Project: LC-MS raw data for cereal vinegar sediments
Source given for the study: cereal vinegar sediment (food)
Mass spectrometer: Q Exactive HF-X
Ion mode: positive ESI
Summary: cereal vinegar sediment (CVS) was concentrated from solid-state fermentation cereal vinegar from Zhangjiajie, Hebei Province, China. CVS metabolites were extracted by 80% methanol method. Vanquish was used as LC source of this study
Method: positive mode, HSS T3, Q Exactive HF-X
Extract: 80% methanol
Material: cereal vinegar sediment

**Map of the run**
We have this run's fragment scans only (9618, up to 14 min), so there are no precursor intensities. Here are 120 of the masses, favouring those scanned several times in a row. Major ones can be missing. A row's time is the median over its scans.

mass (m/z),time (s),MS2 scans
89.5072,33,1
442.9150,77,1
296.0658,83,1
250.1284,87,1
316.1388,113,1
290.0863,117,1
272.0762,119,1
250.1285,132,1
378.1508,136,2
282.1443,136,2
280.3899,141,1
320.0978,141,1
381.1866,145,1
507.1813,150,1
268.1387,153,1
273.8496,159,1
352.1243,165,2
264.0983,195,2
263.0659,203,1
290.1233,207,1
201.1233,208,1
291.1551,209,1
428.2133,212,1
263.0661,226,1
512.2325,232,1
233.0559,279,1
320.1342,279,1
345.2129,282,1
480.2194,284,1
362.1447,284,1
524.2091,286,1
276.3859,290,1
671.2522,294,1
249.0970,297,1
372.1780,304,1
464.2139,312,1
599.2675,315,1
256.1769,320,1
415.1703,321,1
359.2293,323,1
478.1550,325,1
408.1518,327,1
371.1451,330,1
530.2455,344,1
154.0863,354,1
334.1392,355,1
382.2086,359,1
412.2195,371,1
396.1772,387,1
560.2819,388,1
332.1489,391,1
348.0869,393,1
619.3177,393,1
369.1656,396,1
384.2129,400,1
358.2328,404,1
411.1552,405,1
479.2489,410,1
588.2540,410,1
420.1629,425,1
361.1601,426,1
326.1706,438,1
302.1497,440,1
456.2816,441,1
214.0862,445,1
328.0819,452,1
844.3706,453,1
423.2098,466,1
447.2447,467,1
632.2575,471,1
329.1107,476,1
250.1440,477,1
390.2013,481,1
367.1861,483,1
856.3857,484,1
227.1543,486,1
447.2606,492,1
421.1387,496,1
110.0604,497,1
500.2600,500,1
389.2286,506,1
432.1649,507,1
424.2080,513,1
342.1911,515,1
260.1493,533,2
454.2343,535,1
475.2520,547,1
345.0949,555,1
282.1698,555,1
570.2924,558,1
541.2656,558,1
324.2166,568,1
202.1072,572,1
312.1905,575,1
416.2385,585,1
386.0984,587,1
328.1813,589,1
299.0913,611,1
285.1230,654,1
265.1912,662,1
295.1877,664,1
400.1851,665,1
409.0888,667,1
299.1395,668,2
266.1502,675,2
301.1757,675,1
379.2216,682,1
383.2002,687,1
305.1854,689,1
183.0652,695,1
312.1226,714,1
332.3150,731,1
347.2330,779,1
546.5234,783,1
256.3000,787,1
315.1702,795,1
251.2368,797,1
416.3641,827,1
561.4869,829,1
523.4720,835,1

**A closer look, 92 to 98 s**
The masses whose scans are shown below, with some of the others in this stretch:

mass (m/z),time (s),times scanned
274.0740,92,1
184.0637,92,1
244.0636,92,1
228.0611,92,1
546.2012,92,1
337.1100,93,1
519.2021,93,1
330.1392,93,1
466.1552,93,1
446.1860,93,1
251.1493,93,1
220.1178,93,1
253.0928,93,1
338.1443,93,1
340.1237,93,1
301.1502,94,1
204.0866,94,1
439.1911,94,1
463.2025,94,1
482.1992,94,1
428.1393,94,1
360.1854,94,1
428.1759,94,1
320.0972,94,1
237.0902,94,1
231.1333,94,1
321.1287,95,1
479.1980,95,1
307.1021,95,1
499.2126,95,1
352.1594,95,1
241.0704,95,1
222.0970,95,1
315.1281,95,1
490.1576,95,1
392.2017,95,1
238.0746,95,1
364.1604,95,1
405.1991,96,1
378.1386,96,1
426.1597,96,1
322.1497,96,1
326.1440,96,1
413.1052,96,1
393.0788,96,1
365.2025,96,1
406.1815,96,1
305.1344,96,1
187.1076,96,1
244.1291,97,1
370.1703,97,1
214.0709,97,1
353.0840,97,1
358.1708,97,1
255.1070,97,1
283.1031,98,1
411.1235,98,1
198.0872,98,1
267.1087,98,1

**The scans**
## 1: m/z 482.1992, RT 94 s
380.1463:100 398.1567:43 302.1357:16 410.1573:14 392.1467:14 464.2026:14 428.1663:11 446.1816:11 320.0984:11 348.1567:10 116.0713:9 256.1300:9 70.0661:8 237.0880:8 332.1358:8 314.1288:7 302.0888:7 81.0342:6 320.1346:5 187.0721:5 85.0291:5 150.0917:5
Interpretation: Precursor loses 2 H2O to 446.1816. Fragments with one fitting formula: 150.0917 C9H12NO+, 116.0713 C5H10NO2+, 85.0291 C4H5O2+, 81.0342 C5H5O+, 70.0661 C4H8N+.

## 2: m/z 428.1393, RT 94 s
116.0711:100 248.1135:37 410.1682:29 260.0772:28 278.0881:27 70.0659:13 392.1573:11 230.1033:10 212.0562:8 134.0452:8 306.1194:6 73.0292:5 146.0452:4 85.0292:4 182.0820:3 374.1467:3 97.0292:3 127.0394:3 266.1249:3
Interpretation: Best ion formula, uncertain: C15H26NO13+. Estimated probability 0.52.
Peaks:
  306.1194: C12H20NO8+ (C3H6O5 lost)
  278.0881: C10H16NO8+ (C5H10O5 lost)
  260.0772: C10H14NO7+ (C5H12O6 lost)
  248.1135: C10H18NO6+ (C5H8O7 lost)
  230.1033: C10H16NO5+ (C5H10O8 lost)
  212.0562: C9H10NO5+
  134.0452: C4H8NO4+
  116.0711: C5H10NO2+
  73.0292: C3H5O2+
  70.0659: C4H8N+

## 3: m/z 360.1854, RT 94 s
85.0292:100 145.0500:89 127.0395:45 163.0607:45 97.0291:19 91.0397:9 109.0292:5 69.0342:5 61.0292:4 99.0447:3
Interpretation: Fragments with one fitting formula: 127.0395 C6H7O3+, 109.0292 C6H5O2+, 97.0291 C5H5O2+, 91.0397 C3H7O3+, 85.0292 C4H5O2+.

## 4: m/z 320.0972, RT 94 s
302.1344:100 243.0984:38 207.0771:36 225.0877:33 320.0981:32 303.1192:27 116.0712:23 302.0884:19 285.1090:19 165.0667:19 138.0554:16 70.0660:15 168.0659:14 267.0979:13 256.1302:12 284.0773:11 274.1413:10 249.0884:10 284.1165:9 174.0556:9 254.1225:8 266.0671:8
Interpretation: Best ion formula, uncertain: C12H18NO9+. This spectrum alone may not be enough to confirm it. Some main peaks are unassigned, so the spectrum may be mixed.

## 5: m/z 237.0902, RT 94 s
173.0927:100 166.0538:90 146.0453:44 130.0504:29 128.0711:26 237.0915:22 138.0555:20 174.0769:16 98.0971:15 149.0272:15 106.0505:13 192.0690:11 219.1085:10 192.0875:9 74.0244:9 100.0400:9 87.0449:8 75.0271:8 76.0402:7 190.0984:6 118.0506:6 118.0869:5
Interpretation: Best ion formula, uncertain: C8H17N2O4S+. Estimated probability 0.72.
Peaks:
  237.0915: precursor
  192.0690: C7H14NO3S+ (CH3NO lost)
  174.0769: C7H12NO4+ (CH5NS lost)
  173.0927: C7H13N2O3+ (CH4OS lost)
  166.0538: C5H12NO3S+ (C3H5NO lost)
  149.0272: C5H9O3S+ (C3H8N2O lost)
  146.0453: C5H8NO4+ (C3H9NS lost)
  138.0555: C7H8NO2+
  130.0504: C5H8NO3+ (C3H9NOS lost)
  128.0711: C6H10NO2+ (C2H7NO2S lost)
  118.0869: C5H12NO2+ (C3H5NO2S lost)
  118.0506: C4H8NO3+ (C4H9NOS lost)
  106.0505: C3H8NO3+ (C5H9NOS lost)
  100.0400: C4H6NO2+ (C4H11NO2S lost)
  98.0971: C6H12N+ (C2H5NO4S lost)
  87.0449: C4H7O2+ (C4H10N2O2S lost)
  76.0402: C2H6NO2+ (C6H11NO2S lost)
  75.0271: C3H7S+ (C5H10N2O4 lost)
  74.0244: C2H4NO2+ (C6H13NO2S lost)

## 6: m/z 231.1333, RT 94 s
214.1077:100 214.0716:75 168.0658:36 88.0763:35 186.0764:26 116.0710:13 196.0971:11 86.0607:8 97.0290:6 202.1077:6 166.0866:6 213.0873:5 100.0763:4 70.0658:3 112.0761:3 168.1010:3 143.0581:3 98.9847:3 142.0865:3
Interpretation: Best ion formula, uncertain: C10H19N2O4+. Estimated probability 0.72.
Peaks:
  214.1077: C10H16NO4+ (NH3 lost)
  202.1077: C9H16NO4+ (CH3N lost)
  196.0971: C10H14NO3+ (H2O + NH3 lost)
  186.0764: C8H12NO4+ (C2H7N lost)
  168.0658: C8H10NO3+
  166.0866: C9H12NO2+
  116.0710: C5H10NO2+ (C5H9NO2 lost)
  100.0763: C5H10NO+ (C5H9NO3 lost)
  97.0290: C5H5O2+ (C5H14N2O2 lost)
  88.0763: C4H10NO+ (C6H9NO3 lost)
  86.0607: C4H8NO+ (C6H11NO3 lost)

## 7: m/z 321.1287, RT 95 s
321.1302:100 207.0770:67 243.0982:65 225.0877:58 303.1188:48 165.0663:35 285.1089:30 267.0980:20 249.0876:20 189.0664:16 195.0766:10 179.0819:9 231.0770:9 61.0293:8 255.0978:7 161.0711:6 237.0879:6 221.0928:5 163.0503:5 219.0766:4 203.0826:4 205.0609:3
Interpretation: Tentatively Fructosazine, OCC(O)C(O)C(O)c1cnc(C(O)C(O)C(O)CO)cn1 or a related isomer (C12H20N2O8, [M+H]+). Estimated probability 0.51. Class: Diazines.
Ranked candidates for C12H20N2O8 [M+H]+:
  Fructosazine, OCC(O)C(O)C(O)c1cnc(C(O)C(O)C(O)CO)cn1, p=11%
  something else, p=89%
Peaks:
  321.1302: precursor
  285.1089: C12H17N2O6+ (2 H2O lost)
  267.0980: C12H15N2O5+ (3 H2O lost)
  255.0978: C11H15N2O5+
  249.0876: C12H13N2O4+
  243.0982: C10H15N2O5+ (C2H6O3 lost)
  237.0879: C11H13N2O4+
  231.0770: C12H11N2O3+
  225.0877: C10H13N2O4+
  221.0928: C11H13N2O3+
  219.0766: C11H11N2O3+
  207.0770: C10H11N2O3+
  205.0609: C10H9N2O3+
  203.0826: C11H11N2O2+
  195.0766: C9H11N2O3+
  189.0664: C10H9N2O2+
  179.0819: C9H11N2O2+
  165.0663: C8H9N2O2+
  163.0503: C8H7N2O2+
  161.0711: C9H9N2O+
  61.0293: C2H5O2+

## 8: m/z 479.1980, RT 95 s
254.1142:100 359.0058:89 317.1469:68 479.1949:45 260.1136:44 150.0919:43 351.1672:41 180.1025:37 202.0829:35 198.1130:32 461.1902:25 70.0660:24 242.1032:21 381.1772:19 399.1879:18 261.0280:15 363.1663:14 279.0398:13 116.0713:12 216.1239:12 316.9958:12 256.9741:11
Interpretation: C18H31N4O11+; most likely C18H30N4O11 as [M+H]+. No structure assigned. Estimated probability 0.84.
Peaks:
  461.1902: C18H29N4O10+ (H2O lost)
  363.1663: C16H27O9+ (C2H4N4O2 lost)
  317.1469: C12H21N4O6+ (C6H10O5 lost)
  261.0280: C12H7NO6+•
  260.1136: C11H18NO6+
  254.1142: C11H16N3O4+
  242.1032: C11H16NO5+
  216.1239: C10H18NO4+
  202.0829: C7H12N3O4+
  198.1130: C10H16NO3+
  180.1025: C10H14NO2+
  150.0919: C9H12NO+
  116.0713: C5H10NO2+
  70.0660: C4H8N+

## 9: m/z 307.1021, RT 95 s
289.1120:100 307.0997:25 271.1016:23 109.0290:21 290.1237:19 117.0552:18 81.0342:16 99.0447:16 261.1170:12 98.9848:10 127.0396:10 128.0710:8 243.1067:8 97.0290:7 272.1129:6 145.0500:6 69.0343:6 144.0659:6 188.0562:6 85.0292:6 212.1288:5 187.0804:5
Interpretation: The ion is C12H19O9+. This ion alone may not settle the call. Some main peaks are unassigned, so the spectrum may be mixed.

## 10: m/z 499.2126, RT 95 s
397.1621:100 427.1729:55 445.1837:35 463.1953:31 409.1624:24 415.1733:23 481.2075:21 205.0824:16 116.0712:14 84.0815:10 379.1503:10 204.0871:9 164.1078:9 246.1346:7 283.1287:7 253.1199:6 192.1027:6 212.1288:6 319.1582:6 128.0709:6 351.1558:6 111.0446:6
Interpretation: C19H35N2O13+; most likely C19H34N2O13 as [M+H]+. No structure assigned. Estimated probability 0.84.
Peaks:
  463.1953: C19H31N2O11+ (2 H2O lost)
  445.1837: C19H29N2O10+ (3 H2O lost)
  427.1729: C19H27N2O9+
  415.1733: C18H27N2O9+
  409.1624: C19H25N2O8+
  397.1621: C18H25N2O8+
  379.1503: C18H23N2O7+
  351.1558: C17H23N2O6+
  253.1199: C12H17N2O4+
  246.1346: C11H20NO5+
  212.1288: C11H18NO3+
  205.0824: C7H13N2O5+
  204.0871: C8H14NO5+
  192.1027: C11H14NO2+
  164.1078: C10H14NO+
  128.0709: C6H10NO2+
  116.0712: C5H10NO2+
  111.0446: C6H7O2+
  84.0815: C5H10N+

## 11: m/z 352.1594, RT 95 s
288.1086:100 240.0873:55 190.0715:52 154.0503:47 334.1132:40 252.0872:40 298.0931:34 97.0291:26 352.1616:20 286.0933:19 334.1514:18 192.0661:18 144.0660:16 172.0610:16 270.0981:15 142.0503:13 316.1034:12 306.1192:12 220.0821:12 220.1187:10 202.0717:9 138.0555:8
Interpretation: Best ion formula, uncertain: C14H26NO9+. This ion alone may not settle the call. Estimated probability 0.69.
Peaks:
  352.1616: precursor
  334.1514: C14H24NO8+ (H2O lost)
  306.1192: C12H20NO8+ (C2H6O lost)
  288.1086: C12H18NO7+
  286.0933: C12H16NO7+
  270.0981: C12H16NO6+
  252.0872: C12H14NO5+
  240.0873: C11H14NO5+
  220.1187: C9H18NO5+ (C5H8O4 lost)
  220.0821: C8H14NO6+ (C6H12O3 lost)
  202.0717: C8H12NO5+ (C6H14O4 lost)
  192.0661: C10H10NO3+
  190.0715: C7H12NO5+ (C7H14O4 lost)
  172.0610: C7H10NO4+ (C7H16O5 lost)
  154.0503: C7H8NO3+
  144.0660: C6H10NO3+
  142.0503: C6H8NO3+
  138.0555: C7H8NO2+
  97.0291: C5H5O2+

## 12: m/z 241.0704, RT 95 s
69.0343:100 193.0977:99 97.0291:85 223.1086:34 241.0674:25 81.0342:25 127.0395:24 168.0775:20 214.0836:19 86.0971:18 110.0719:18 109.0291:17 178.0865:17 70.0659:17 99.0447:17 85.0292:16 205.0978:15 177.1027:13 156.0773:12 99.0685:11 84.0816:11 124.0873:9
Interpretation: Precursor loses C5H8O4 to 109.0291. Fragments with one fitting formula: 168.0775 C7H10N3O2+, 127.0395 C6H7O3+, 110.0719 C5H8N3+, 109.0291 C6H5O2+, 99.0447 C5H7O2+, 97.0291 C5H5O2+, 85.0292 C4H5O2+, 81.0342 C5H5O+, 70.0659 C4H8N+, 69.0343 C4H5O+. Commonly read as 110.0719 (histidine immonium), 70.0659 (proline immonium), though other structures fit.

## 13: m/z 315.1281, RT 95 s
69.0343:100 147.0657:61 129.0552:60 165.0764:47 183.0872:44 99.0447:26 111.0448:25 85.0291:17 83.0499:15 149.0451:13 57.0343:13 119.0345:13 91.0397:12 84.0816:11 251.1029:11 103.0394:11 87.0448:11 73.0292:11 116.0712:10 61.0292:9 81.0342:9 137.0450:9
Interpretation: Precursor loses C5H8O4 to 183.0872. Fragments with one fitting formula: 149.0451 C5H9O5+, 129.0552 C6H9O3+, 119.0345 C4H7O4+, 116.0712 C5H10NO2+, 111.0448 C6H7O2+, 103.0394 C4H7O3+, 99.0447 C5H7O2+, 91.0397 C3H7O3+, 87.0448 C4H7O2+, 85.0291 C4H5O2+, 84.0816 C5H10N+, 83.0499 C5H7O+, 81.0342 C5H5O+, 73.0292 C3H5O2+, 69.0343 C4H5O+, 61.0292 C2H5O2+, 57.0343 C3H5O+.

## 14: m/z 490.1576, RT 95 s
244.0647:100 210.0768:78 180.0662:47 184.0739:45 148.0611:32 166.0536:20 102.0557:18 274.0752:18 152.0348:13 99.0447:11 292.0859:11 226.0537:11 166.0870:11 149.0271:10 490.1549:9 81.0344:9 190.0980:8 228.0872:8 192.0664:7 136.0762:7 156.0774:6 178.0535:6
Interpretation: Ranked ion formulas (unconfirmed): C19H29N3O10P+ 0.20. Precursor loses C12H20O10 to 166.0536. Fragments with one fitting formula: 156.0774 C6H10N3O2+, 148.0611 C5H10NO4+, 136.0762 C8H10NO+, 102.0557 C4H8NO2+, 99.0447 C5H7O2+, 81.0344 C5H5O+.

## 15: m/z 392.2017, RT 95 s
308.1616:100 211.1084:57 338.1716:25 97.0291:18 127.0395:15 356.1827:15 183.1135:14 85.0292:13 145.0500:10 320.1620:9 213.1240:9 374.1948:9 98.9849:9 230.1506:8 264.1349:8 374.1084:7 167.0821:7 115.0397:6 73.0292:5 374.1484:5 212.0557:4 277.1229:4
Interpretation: Best ion formula, uncertain: C16H30N3O8+. Estimated probability 0.53.
Peaks:
  374.1948: C16H28N3O7+ (H2O lost)
  356.1827: C16H26N3O6+ (2 H2O lost)
  338.1716: C16H24N3O5+ (3 H2O lost)
  320.1620: C16H22N3O4+
  308.1616: C15H22N3O4+
  264.1349: C13H18N3O3+
  230.1506: C10H20N3O3+ (C6H10O5 lost)
  213.1240: C10H17N2O3+ (C6H13NO5 lost)
  212.0557: C9H10NO5+
  211.1084: C10H15N2O3+ (C6H15NO5 lost)
  183.1135: C9H15N2O2+
  167.0821: C8H11N2O2+
  145.0500: C6H9O4+
  127.0395: C6H7O3+
  115.0397: C5H7O3+
  97.0291: C5H5O2+
  85.0292: C4H5O2+
  73.0292: C3H5O2+

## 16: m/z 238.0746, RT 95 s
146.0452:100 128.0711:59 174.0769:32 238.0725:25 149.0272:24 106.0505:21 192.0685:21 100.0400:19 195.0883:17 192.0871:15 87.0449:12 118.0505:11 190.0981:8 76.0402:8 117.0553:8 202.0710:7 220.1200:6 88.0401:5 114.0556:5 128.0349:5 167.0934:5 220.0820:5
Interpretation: C8H16NO5S+; most likely C8H15NO5S as [M+H]+. No structure assigned. Estimated probability 0.86. Class: Carboxylic acids and derivatives.
Peaks:
  202.0710: C8H12NO5+
  192.0871: C7H14NO5+ (CH2S lost)
  174.0769: C7H12NO4+ (CH4OS lost)
  149.0272: C5H9O3S+ (C3H7NO2 lost)
  146.0452: C5H8NO4+ (C3H8OS lost)
  128.0711: C6H10NO2+ (C2H6O3S lost)
  128.0349: C5H6NO3+
  118.0505: C4H8NO3+ (C4H8O2S lost)
  117.0553: C5H9O3+ (C3H7NO2S lost)
  114.0556: C5H8NO2+ (C3H8O3S lost)
  106.0505: C3H8NO3+ (C5H8O2S lost)
  100.0400: C4H6NO2+ (C4H10O3S lost)
  88.0401: C3H6NO2+ (C5H10O3S lost)
  87.0449: C4H7O2+ (C4H9NO3S lost)
  76.0402: C2H6NO2+ (C6H10O3S lost)

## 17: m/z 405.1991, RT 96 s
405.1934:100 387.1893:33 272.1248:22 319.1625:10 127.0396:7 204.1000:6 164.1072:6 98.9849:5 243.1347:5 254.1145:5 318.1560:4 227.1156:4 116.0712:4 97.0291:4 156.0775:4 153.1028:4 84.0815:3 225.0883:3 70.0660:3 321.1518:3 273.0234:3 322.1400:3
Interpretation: Ranked ion formulas (unconfirmed): C16H29N4O8+ 0.11. Fragments with one fitting formula: 156.0775 C6H10N3O2+, 153.1028 C8H13N2O+, 127.0396 C6H7O3+, 116.0712 C5H10NO2+, 97.0291 C5H5O2+, 84.0815 C5H10N+, 70.0660 C4H8N+.

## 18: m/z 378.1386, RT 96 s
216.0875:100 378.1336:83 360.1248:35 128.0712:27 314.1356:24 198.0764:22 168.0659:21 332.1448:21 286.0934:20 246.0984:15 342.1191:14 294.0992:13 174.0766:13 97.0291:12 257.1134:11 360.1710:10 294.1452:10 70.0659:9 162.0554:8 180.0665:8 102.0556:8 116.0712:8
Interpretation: Precursor loses 2 H2O to 342.1191, C5H8O4 to 246.0984, C6H10O5 to 216.0875, C6H12O6 to 198.0764. Fragments with one fitting formula: 128.0712 C6H10NO2+, 116.0712 C5H10NO2+, 102.0556 C4H8NO2+, 97.0291 C5H5O2+, 70.0659 C4H8N+.

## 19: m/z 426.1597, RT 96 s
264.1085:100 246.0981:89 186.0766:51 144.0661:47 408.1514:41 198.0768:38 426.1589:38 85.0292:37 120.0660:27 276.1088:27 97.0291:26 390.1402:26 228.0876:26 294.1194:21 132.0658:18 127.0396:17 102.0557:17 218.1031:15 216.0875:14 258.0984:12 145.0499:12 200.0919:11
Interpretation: Best ion formula, uncertain: C16H28NO12+. Estimated probability 0.56.
Peaks:
  426.1589: precursor
  408.1514: C16H26NO11+ (H2O lost)
  390.1402: C16H24NO10+ (2 H2O lost)
  294.1194: C11H20NO8+ (C5H8O4 lost)
  276.1088: C11H18NO7+ (C5H10O5 lost)
  264.1085: C10H18NO7+ (C6H10O5 lost)
  258.0984: C11H16NO6+ (C5H12O6 lost)
  246.0981: C10H16NO6+ (C6H12O6 lost)
  228.0876: C10H14NO5+ (C6H14O7 lost)
  218.1031: C9H16NO5+
  216.0875: C9H14NO5+
  200.0919: C9H14NO4+
  198.0768: C9H12NO4+
  186.0766: C8H12NO4+
  145.0499: C6H9O4+
  144.0661: C6H10NO3+
  132.0658: C5H10NO3+
  127.0396: C6H7O3+
  120.0660: C4H10NO3+
  102.0557: C4H8NO2+
  97.0291: C5H5O2+
  85.0292: C4H5O2+

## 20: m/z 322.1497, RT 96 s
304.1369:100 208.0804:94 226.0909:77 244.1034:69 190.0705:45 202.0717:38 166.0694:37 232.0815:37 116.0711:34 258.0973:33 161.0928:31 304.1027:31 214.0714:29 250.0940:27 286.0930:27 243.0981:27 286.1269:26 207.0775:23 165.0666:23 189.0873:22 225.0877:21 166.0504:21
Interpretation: Precursor loses C6H6 to 244.1034. Fragments with one fitting formula: 161.0928 C6H13N2O3+, 116.0711 C5H10NO2+.

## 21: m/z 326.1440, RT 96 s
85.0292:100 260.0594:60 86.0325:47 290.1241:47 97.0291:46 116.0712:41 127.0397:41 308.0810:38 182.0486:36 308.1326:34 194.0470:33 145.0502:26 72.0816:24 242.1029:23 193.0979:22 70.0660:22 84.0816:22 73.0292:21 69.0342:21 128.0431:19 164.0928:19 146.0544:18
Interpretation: C12H24NO9+; most likely C12H23NO9 as [M+H]+. No structure assigned. Estimated probability 0.86.
Peaks:
  290.1241: C12H20NO7+ (2 H2O lost)
  242.1029: C11H16NO5+
  164.0928: C6H14NO4+ (C6H10O5 lost)
  145.0502: C6H9O4+ (C6H15NO5 lost)
  127.0397: C6H7O3+
  116.0712: C5H10NO2+
  97.0291: C5H5O2+
  85.0292: C4H5O2+
  84.0816: C5H10N+
  73.0292: C3H5O2+
  72.0816: C4H10N+
  70.0660: C4H8N+
  69.0342: C4H5O+

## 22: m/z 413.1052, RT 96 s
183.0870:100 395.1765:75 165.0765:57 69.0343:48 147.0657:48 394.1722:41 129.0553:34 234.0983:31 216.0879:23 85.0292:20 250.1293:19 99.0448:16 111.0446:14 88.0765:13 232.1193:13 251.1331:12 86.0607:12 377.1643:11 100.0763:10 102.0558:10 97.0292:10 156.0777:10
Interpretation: Fragments with one fitting formula: 165.0765 C6H13O5+, 156.0777 C6H10N3O2+, 129.0553 C6H9O3+, 111.0446 C6H7O2+, 102.0558 C4H8NO2+, 100.0763 C5H10NO+, 99.0448 C5H7O2+, 97.0292 C5H5O2+, 88.0765 C4H10NO+, 86.0607 C4H8NO+, 85.0292 C4H5O2+, 69.0343 C4H5O+.

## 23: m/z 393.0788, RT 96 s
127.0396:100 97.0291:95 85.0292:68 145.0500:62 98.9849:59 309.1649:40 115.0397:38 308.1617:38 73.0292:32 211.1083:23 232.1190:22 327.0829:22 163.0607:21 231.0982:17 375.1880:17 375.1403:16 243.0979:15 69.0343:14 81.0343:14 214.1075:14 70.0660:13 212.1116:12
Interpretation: Fragments with one fitting formula: 127.0396 C6H7O3+, 115.0397 C5H7O3+, 97.0291 C5H5O2+, 85.0292 C4H5O2+, 81.0343 C5H5O+, 73.0292 C3H5O2+, 70.0660 C4H8N+, 69.0343 C4H5O+.

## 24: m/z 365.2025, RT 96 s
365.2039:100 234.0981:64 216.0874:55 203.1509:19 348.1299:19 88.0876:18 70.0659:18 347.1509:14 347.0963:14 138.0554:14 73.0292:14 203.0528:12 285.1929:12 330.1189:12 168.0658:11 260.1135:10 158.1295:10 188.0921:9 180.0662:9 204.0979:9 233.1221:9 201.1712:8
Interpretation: Precursor loses C6H10O5 to 203.1509. Fragments with one fitting formula: 158.1295 C7H16N3O+, 138.0554 C7H8NO2+, 88.0876 C3H10N3+, 73.0292 C3H5O2+, 70.0659 C4H8N+. Commonly read as 70.0659 (proline immonium), though other structures fit.

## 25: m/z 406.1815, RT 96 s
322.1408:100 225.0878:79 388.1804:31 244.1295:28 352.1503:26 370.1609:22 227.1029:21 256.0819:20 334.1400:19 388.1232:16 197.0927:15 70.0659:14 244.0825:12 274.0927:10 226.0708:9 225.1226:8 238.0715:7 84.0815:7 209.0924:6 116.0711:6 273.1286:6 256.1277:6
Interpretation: Precursor loses C6H10O5 to 244.1295. Fragments with one fitting formula: 116.0711 C5H10NO2+, 84.0815 C5H10N+, 70.0659 C4H8N+.

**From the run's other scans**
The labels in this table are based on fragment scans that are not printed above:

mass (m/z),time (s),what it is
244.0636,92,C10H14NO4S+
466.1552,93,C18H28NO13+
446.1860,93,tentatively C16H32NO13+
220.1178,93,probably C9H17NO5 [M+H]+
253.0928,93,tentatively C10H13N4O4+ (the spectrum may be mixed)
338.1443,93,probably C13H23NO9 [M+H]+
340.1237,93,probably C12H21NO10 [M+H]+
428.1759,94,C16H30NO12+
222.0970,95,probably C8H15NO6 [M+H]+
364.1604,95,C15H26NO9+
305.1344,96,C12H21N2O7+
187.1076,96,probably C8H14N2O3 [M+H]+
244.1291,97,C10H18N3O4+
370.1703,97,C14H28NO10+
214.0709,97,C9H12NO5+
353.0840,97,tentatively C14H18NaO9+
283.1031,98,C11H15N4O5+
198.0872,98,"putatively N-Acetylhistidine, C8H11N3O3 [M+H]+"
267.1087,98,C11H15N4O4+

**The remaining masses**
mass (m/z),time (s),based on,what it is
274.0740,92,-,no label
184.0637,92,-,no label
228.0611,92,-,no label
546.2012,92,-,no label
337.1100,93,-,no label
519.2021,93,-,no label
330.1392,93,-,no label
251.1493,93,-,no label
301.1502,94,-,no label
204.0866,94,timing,probably [M+H-H2O]+ of the molecule that gives 222.0970 (C8H15NO6)
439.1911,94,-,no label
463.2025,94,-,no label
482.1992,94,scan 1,no label
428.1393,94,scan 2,tentatively C15H26NO13+
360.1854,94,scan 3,no label
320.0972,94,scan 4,tentatively C12H18NO9+ (the spectrum may be mixed)
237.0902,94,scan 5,tentatively C8H17N2O4S+
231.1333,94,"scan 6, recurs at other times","tentatively C10H19N2O4+ (perhaps background, or a peak's tail)"
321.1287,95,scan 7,"tentatively Fructosazine or an isomer, C12H20N2O8 [M+H]+"
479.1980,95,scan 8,probably C18H30N4O11 [M+H]+
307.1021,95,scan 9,probably C12H19O9+ (the spectrum may be mixed)
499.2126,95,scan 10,probably C19H34N2O13 [M+H]+
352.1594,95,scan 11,tentatively C14H26NO9+
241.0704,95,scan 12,no label
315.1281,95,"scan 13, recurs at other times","no label (perhaps background, or a peak's tail)"
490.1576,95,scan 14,no label
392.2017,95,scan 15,tentatively C16H30N3O8+
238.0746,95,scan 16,probably C8H15NO5S [M+H]+
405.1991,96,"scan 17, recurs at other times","no label (perhaps background, or a peak's tail)"
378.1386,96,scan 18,no label
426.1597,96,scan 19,tentatively C16H28NO12+
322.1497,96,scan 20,no label
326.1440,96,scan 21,probably C12H23NO9 [M+H]+
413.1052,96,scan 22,no label
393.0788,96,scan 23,no label
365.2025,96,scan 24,no label
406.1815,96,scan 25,no label
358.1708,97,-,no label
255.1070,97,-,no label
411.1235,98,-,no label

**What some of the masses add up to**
- At 95 s, 2 masses probably come from one molecule, C8H15NO6: 222.0970 [M+H]+ and 204.0866 [M+H-H2O]+.